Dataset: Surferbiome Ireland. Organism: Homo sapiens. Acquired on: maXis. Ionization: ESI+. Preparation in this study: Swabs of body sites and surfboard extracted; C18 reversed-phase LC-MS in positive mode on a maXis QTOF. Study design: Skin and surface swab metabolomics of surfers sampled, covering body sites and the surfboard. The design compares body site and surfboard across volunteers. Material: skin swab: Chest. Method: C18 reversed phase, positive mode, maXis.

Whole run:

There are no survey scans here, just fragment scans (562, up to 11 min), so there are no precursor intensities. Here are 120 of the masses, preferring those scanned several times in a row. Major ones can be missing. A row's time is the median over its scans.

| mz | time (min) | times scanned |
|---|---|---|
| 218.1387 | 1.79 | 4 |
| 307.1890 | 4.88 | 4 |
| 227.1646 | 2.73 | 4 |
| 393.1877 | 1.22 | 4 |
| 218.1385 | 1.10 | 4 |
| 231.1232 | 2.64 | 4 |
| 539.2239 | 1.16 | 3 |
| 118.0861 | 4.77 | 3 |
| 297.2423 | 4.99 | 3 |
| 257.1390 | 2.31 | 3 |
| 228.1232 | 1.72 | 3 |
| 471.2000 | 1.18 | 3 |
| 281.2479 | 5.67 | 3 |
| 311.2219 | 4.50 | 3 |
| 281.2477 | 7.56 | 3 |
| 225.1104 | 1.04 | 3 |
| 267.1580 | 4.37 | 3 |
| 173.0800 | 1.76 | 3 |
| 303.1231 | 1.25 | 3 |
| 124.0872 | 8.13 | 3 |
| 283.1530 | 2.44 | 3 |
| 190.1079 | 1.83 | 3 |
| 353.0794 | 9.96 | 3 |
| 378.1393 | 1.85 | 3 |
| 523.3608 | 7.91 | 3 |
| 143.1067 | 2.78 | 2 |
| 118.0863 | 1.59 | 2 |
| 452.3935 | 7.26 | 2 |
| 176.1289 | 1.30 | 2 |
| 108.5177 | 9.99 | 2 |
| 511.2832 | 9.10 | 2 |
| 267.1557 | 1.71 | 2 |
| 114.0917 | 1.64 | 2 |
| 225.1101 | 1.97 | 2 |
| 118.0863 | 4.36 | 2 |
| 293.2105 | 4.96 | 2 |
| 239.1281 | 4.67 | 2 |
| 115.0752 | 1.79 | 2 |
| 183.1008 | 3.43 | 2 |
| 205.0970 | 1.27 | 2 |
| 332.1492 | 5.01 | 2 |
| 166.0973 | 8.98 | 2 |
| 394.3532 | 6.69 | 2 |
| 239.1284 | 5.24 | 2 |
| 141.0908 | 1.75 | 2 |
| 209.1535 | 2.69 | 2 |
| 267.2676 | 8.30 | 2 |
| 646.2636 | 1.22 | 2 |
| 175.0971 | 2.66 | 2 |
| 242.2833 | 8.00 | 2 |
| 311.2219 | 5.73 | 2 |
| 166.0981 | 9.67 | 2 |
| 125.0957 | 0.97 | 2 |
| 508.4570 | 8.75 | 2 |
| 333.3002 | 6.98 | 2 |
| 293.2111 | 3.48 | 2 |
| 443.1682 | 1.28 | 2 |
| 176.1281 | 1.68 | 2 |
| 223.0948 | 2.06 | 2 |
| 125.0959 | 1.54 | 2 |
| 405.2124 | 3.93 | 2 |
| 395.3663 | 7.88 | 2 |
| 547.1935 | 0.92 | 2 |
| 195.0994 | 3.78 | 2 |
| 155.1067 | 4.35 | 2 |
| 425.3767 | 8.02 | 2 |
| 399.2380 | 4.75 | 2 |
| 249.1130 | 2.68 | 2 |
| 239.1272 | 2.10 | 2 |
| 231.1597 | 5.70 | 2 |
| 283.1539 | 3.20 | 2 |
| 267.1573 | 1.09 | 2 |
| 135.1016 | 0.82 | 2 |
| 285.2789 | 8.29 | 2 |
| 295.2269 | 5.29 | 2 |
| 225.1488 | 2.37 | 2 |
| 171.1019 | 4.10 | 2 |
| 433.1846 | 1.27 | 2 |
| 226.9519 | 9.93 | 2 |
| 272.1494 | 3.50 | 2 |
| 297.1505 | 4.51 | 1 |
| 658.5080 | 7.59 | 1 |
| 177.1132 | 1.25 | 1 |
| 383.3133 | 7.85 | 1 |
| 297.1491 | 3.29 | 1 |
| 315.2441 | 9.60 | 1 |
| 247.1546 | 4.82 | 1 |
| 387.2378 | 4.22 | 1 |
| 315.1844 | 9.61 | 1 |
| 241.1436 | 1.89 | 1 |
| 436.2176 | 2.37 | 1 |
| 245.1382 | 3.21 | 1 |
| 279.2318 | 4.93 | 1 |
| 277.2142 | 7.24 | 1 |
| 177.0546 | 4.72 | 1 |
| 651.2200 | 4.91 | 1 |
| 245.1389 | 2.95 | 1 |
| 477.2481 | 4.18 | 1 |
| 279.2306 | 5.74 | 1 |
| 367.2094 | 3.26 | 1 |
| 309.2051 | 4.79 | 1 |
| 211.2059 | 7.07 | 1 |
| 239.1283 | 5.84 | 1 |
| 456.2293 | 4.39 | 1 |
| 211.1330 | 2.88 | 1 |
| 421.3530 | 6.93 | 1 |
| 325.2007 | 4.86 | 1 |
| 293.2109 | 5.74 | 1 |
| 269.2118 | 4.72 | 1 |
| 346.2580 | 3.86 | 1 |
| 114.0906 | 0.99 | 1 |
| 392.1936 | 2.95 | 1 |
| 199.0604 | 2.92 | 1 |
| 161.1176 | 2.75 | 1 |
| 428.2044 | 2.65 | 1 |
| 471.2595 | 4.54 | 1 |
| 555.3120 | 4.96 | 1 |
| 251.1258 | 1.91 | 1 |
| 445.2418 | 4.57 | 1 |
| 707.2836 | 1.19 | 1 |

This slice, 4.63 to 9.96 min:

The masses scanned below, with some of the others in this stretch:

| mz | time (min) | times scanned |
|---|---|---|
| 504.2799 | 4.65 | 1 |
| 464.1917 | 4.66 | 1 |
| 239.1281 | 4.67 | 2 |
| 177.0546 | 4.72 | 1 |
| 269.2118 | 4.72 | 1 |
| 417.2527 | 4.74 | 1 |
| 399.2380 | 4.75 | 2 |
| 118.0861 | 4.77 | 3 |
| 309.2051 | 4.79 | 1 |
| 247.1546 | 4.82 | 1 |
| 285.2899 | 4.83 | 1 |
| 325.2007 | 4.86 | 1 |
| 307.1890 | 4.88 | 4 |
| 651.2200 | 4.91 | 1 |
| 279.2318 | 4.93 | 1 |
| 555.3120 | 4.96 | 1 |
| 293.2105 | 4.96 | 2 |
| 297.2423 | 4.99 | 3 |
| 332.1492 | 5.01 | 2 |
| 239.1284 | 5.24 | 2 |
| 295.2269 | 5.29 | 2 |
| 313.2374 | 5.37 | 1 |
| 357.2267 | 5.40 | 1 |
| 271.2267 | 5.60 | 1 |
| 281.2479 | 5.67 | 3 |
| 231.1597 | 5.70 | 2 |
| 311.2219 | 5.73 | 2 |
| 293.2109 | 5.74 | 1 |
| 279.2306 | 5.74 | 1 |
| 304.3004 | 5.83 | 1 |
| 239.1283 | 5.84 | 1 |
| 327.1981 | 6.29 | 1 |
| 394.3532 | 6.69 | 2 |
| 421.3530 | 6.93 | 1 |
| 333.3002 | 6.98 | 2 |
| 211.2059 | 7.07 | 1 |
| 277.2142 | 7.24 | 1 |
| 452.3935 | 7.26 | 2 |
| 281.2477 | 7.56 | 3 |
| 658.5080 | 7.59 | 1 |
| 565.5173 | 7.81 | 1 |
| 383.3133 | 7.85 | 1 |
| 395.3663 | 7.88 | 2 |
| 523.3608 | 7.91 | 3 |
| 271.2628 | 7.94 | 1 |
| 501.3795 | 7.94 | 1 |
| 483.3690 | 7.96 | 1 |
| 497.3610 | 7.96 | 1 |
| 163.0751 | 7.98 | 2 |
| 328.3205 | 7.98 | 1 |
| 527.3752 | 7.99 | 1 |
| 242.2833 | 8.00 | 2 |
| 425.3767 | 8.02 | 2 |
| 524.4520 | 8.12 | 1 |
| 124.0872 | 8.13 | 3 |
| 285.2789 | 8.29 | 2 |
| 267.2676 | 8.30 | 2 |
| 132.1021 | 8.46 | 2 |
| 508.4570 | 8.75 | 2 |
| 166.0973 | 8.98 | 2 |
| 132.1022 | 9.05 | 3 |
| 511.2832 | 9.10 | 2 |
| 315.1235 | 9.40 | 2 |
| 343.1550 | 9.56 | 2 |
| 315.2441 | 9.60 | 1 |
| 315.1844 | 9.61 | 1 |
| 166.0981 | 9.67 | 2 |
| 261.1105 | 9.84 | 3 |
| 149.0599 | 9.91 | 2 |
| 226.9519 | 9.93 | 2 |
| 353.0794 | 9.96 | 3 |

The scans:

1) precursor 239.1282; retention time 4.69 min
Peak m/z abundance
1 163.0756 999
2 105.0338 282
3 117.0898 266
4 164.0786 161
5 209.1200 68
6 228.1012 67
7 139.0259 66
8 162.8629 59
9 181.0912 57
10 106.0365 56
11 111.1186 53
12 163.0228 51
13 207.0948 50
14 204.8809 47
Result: Likely formula C13H18O4 ([M+H]+, ion C13H19O4+). Likely class: Benzene and substituted derivatives.
Possible structures for C13H18O4 [M+H]+ (probability):
1-(2-hydroxypropoxy)propan-2-yl benzoate, CC(O)COCC(C)OC(=O)c1ccccc1 38%
1-(1-hydroxypropan-2-yloxy)propan-2-yl benzoate, CC(CO)OCC(C)OC(=O)c1ccccc1 10%
not listed 52%
Peaks:
105.0338 = C7H5O+
163.0756 = C10H11O2+

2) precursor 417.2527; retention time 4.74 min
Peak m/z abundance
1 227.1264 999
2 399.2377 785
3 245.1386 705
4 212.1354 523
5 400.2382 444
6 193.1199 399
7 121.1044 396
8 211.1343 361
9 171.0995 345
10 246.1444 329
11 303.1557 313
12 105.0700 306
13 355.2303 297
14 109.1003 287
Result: By mass alone: 105.0700 C8H9+.

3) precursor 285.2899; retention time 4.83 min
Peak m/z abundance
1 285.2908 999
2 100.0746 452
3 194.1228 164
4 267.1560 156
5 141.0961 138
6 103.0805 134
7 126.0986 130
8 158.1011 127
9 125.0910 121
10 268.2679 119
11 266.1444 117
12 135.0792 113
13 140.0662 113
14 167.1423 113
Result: Best ion formula, uncertain: C17H37N2O+. Some main peaks are unassigned, so the spectrum may be mixed.

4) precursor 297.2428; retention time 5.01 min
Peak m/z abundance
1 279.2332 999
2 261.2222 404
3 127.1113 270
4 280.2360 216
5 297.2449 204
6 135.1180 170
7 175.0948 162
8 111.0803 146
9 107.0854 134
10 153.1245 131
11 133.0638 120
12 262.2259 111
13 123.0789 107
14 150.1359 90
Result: Ion formula C18H33O3+; adduct and structure open.
Peaks:
107.0854 = C8H11+
111.0803 = C7H11O+
127.1113 = C8H15O+
133.0638 = C9H9O+
261.2222 = C18H29O+
279.2332 = C18H31O2+
297.2449 = precursor

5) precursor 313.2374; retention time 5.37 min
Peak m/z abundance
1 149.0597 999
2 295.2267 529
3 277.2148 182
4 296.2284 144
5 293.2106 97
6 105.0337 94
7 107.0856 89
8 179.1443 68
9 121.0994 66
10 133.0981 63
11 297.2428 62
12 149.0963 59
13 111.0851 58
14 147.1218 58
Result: Likely formula C18H32O4 ([M+H]+, ion C18H33O4+).
Peaks:
105.0337 = C7H5O+
107.0856 = C8H11+
149.0597 = C9H9O2+
149.0963 = C10H13O+
277.2148 = C18H29O2+
295.2267 = C18H31O3+

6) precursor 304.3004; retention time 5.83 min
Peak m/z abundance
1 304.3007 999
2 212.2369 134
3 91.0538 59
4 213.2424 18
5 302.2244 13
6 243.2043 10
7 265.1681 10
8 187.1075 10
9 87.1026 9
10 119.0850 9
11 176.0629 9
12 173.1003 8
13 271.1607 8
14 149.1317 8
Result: Ion formula C21H38N+; adduct and structure open. Likely class: Benzene and substituted derivatives.
Peaks:
91.0538 = C7H7+
119.0850 = C9H11+
149.1317 = C11H17+
212.2369 = C14H30N+
304.3007 = precursor

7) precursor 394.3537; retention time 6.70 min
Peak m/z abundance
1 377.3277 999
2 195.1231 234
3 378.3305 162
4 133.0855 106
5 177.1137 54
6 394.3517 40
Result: Likely formula C21H44O5 ([M+NH4]+, ion C21H48NO5+). Likely class: Organooxygen compounds.
Possible structures for C21H44O5 [M+NH4]+ (probability):
2-[2-[2-(2-tridecoxyethoxy)ethoxy]ethoxy]ethanol, CCCCCCCCCCCCCOCCOCCOCCOCCO 24%
2-[2-[2-[2-(11-methyldodecoxy)ethoxy]ethoxy]ethoxy]ethanol, CC(C)CCCCCCCCCCOCCOCCOCCOCCO 10%
CCCCCCCCCC(C)CCOCCOCCOCCOCCO (in silico) 3%
not listed 63%
Peaks:
195.1231 = C8H19O5+
377.3277 = C21H45O5+
394.3517 = precursor

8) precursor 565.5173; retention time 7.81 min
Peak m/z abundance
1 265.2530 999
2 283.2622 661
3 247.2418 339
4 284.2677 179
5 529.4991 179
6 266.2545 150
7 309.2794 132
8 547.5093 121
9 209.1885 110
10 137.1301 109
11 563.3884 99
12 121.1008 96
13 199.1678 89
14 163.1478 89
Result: Ion formula C36H69O4+; adduct and structure open. Likely class: Fatty Acyls.
Peaks:
121.1008 = C9H13+
163.1478 = C12H19+
247.2418 = C18H31+
265.2530 = C18H33O+
283.2622 = C18H35O2+
309.2794 = C20H37O2+
529.4991 = C36H65O2+
547.5093 = C36H67O3+

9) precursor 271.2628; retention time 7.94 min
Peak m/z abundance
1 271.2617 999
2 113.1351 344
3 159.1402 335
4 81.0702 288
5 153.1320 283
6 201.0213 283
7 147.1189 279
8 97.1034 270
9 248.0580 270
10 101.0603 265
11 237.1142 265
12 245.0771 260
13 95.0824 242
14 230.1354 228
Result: Ion formula C17H35O2+; adduct and structure open. This scan alone may not settle the call. Some main peaks are unassigned, so the spectrum may be mixed.

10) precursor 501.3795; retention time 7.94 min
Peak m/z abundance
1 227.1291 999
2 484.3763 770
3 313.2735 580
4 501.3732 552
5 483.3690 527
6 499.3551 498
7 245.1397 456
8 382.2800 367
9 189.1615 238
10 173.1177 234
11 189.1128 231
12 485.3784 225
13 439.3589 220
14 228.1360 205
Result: Precursor loses H2O to 483.3690. By mass alone: 173.1177 C9H17O3+.

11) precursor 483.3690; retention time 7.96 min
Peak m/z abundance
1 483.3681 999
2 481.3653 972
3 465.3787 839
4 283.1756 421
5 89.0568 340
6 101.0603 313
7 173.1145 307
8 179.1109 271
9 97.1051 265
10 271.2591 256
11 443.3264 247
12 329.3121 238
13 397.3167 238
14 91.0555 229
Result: By mass alone: 101.0603 C5H9O2+.

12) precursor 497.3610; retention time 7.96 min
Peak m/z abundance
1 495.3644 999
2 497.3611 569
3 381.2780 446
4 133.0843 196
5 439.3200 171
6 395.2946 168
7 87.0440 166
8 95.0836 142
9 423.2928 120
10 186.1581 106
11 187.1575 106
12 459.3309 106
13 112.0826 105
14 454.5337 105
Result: By mass alone: 87.0440 C4H7O2+.

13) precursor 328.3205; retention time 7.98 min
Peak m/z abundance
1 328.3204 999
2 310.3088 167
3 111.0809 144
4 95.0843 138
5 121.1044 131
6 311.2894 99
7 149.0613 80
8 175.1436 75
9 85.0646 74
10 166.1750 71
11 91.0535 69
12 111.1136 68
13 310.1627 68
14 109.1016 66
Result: Best ion formula, uncertain: C20H42NO2+.

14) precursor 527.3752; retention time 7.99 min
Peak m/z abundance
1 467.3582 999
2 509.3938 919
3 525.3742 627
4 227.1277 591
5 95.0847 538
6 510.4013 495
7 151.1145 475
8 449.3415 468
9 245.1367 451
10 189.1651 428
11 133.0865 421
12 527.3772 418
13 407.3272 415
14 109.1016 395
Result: Best ion formula, uncertain: C33H51O5+.

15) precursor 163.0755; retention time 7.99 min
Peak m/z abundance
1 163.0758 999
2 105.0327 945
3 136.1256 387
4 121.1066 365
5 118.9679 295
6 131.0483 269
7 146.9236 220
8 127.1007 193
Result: Likely formula C10H10O2 ([M+H]+, ion C10H11O2+).

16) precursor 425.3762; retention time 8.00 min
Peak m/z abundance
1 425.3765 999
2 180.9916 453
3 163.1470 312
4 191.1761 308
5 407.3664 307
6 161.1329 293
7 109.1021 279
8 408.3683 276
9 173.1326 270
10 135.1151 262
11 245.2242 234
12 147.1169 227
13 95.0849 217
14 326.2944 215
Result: Best ion formula, uncertain: C30H49O+. This scan alone may not settle the call.

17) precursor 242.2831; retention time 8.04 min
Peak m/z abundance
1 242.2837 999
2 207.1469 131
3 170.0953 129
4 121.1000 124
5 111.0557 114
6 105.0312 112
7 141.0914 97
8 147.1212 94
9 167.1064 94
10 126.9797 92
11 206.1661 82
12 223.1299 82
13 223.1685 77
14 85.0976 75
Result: Best ion formula, uncertain: C16H36N+. This scan alone may not settle the call.

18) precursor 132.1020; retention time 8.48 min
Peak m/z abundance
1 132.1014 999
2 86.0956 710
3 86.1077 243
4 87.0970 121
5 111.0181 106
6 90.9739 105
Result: Likely formula C6H13NO2 ([M+H]+, ion C6H14NO2+). Likely class: Carboxylic acids and derivatives.
Possible structures for C6H13NO2 [M+H]+ (probability):
Leucine, CC(C)CC(N)C(=O)O 32%
Isoleucine, CCC(C)C(N)C(=O)O 18%
not listed 50%
Peaks:
86.0956 = C5H12N+
132.1014 = precursor

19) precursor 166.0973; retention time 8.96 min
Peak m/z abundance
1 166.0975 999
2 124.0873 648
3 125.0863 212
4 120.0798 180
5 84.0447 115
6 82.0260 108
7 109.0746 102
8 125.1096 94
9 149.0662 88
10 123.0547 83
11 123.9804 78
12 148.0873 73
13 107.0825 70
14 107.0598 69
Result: Likely formula C8H11N3O ([M+H]+, ion C8H12N3O+). This scan alone may not settle the call.
Peaks:
84.0447 = C4H6NO+
107.0598 = C6H7N2+
123.0547 = C6H7N2O+
124.0873 = C6H10N3+
148.0873 = C8H10N3+
166.0975 = precursor

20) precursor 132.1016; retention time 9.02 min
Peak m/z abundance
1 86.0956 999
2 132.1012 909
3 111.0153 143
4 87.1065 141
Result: Likely formula C6H13NO2 ([M+H]+, ion C6H14NO2+).
Possible structures for C6H13NO2 [M+H]+ (probability):
Isoleucine, CCC(C)C(N)C(=O)O 26%
Leucine, CC(C)CC(N)C(=O)O 5%
not listed 69%
Peaks:
86.0956 = C5H12N+
132.1012 = precursor

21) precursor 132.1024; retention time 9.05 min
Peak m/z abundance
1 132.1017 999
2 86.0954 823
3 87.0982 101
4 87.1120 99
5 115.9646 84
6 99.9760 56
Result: Ion formula C6H14NO2+; adduct and structure open. This scan alone may not settle the call.

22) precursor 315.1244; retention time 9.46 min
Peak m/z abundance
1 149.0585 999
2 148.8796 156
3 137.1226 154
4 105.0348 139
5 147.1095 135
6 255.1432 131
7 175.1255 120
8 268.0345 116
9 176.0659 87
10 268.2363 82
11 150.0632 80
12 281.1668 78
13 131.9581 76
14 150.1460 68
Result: Best ion formula, uncertain: C18H19O5+. This scan alone may not settle the call.

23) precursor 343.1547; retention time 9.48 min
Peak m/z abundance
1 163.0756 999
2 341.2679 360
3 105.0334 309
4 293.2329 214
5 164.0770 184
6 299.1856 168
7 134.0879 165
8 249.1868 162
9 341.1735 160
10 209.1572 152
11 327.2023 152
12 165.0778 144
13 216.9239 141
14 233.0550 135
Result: [M+H]+ of C20H22O5; probably Di(propylene glycol) dibenzoate, CC(COCC(C)OC(=O)c1ccccc1)OC(=O)c1ccccc1 or a near isomer. Some main peaks are unassigned, so the spectrum may be mixed.

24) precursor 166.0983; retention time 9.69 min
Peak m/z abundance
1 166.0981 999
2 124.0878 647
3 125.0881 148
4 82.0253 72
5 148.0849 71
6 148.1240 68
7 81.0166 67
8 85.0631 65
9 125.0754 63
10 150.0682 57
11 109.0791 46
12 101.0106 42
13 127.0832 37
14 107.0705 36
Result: Likely formula C8H11N3O ([M+H]+, ion C8H12N3O+). This scan alone may not settle the call.
Peaks:
124.0878 = C6H10N3+
166.0981 = precursor

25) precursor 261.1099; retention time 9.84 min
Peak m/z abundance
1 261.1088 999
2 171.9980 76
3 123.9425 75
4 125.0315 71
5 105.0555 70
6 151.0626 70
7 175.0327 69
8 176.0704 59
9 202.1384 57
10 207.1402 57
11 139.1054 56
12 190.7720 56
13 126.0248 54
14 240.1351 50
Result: By mass alone: 105.0555 C4H9O3+.

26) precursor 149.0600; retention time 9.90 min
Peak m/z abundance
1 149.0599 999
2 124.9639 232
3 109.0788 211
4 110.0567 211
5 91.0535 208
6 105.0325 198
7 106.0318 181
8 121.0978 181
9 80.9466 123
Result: Likely formula C9H8O2 ([M+H]+, ion C9H9O2+).

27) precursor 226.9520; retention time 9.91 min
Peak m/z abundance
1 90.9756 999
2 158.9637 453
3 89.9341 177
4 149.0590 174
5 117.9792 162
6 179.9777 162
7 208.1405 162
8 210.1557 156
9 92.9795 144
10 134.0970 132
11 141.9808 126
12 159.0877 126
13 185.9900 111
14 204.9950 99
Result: Reads as salt cluster ion. This scan alone may not settle the call.

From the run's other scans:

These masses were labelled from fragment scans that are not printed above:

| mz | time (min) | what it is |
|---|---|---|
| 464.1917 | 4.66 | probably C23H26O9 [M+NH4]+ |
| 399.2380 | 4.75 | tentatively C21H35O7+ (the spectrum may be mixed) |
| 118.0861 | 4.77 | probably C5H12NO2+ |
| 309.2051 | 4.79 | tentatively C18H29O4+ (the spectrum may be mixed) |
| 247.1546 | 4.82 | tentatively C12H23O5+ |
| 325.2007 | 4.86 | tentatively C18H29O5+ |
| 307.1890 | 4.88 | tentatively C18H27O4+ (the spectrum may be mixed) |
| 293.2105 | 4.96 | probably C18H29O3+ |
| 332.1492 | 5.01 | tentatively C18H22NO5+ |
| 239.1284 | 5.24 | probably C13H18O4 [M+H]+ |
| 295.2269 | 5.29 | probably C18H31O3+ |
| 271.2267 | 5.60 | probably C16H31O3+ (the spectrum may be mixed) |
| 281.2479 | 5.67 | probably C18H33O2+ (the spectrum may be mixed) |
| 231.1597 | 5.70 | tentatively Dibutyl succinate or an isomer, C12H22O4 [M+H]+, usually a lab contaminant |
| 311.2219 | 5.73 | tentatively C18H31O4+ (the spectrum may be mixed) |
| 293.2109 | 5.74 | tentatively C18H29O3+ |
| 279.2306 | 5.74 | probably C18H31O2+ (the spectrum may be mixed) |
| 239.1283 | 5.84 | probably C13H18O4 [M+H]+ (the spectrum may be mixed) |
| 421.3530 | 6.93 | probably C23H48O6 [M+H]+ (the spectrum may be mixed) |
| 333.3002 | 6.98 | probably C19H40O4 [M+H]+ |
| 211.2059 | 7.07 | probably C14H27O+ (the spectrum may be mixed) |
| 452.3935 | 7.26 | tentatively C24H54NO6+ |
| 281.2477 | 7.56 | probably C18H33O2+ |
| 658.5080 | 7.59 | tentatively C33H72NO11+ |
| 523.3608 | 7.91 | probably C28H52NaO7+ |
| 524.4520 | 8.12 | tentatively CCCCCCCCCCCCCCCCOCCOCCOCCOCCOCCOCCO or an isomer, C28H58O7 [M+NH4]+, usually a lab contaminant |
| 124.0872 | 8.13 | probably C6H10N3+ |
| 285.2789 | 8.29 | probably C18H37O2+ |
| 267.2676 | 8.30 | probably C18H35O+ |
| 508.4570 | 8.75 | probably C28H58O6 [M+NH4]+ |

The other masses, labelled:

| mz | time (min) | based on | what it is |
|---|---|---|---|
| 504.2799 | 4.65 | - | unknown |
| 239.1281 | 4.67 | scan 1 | probably C13H18O4 [M+H]+ |
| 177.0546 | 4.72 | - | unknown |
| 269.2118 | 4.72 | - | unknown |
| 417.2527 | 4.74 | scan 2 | unknown |
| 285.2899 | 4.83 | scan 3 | tentatively C17H37N2O+ (the spectrum may be mixed) |
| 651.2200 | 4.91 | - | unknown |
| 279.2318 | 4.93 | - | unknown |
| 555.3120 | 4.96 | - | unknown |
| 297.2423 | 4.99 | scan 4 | C18H33O3+ |
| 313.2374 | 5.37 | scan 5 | probably C18H32O4 [M+H]+ |
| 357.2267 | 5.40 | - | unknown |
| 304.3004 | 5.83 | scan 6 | C21H38N+ |
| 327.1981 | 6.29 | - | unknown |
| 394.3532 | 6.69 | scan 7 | probably C21H44O5 [M+NH4]+ |
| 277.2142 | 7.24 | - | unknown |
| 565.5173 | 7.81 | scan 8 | C36H69O4+ |
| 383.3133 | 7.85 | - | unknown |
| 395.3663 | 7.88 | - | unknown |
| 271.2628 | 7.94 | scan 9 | probably C17H35O2+ (the spectrum may be mixed) |
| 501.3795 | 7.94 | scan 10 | unknown |
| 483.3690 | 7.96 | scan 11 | unknown |
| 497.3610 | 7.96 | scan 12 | unknown |
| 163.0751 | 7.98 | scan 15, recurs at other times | probably C10H10O2 [M+H]+ (perhaps background, or a peak's tail) |
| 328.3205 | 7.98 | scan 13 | tentatively C20H42NO2+ |
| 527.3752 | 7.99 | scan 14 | tentatively C33H51O5+ |
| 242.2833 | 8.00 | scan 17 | tentatively C16H36N+ |
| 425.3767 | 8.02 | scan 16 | tentatively C30H49O+ |
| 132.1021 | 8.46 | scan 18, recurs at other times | probably C6H13NO2 [M+H]+ (perhaps background, or a peak's tail) |
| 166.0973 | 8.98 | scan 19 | probably C8H11N3O [M+H]+ |
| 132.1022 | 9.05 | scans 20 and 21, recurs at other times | probably C6H13NO2 [M+H]+ (perhaps background, or a peak's tail) |
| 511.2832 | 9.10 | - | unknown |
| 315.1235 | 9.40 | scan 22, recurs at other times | tentatively C18H19O5+ (perhaps background, or a peak's tail) |
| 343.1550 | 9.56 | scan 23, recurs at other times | likely Di(propylene glycol) dibenzoate or an isomer, C20H22O5 [M+H]+ (the spectrum may be mixed), usually a lab contaminant (perhaps background, or a peak's tail) |
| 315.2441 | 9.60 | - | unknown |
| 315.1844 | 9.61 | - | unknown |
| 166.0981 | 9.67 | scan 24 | probably C8H11N3O [M+H]+ |
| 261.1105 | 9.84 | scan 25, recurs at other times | unknown (perhaps background, or a peak's tail) |
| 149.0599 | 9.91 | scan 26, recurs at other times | probably C9H8O2 [M+H]+ (perhaps background, or a peak's tail) |
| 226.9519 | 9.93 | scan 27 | probably a salt cluster ion |
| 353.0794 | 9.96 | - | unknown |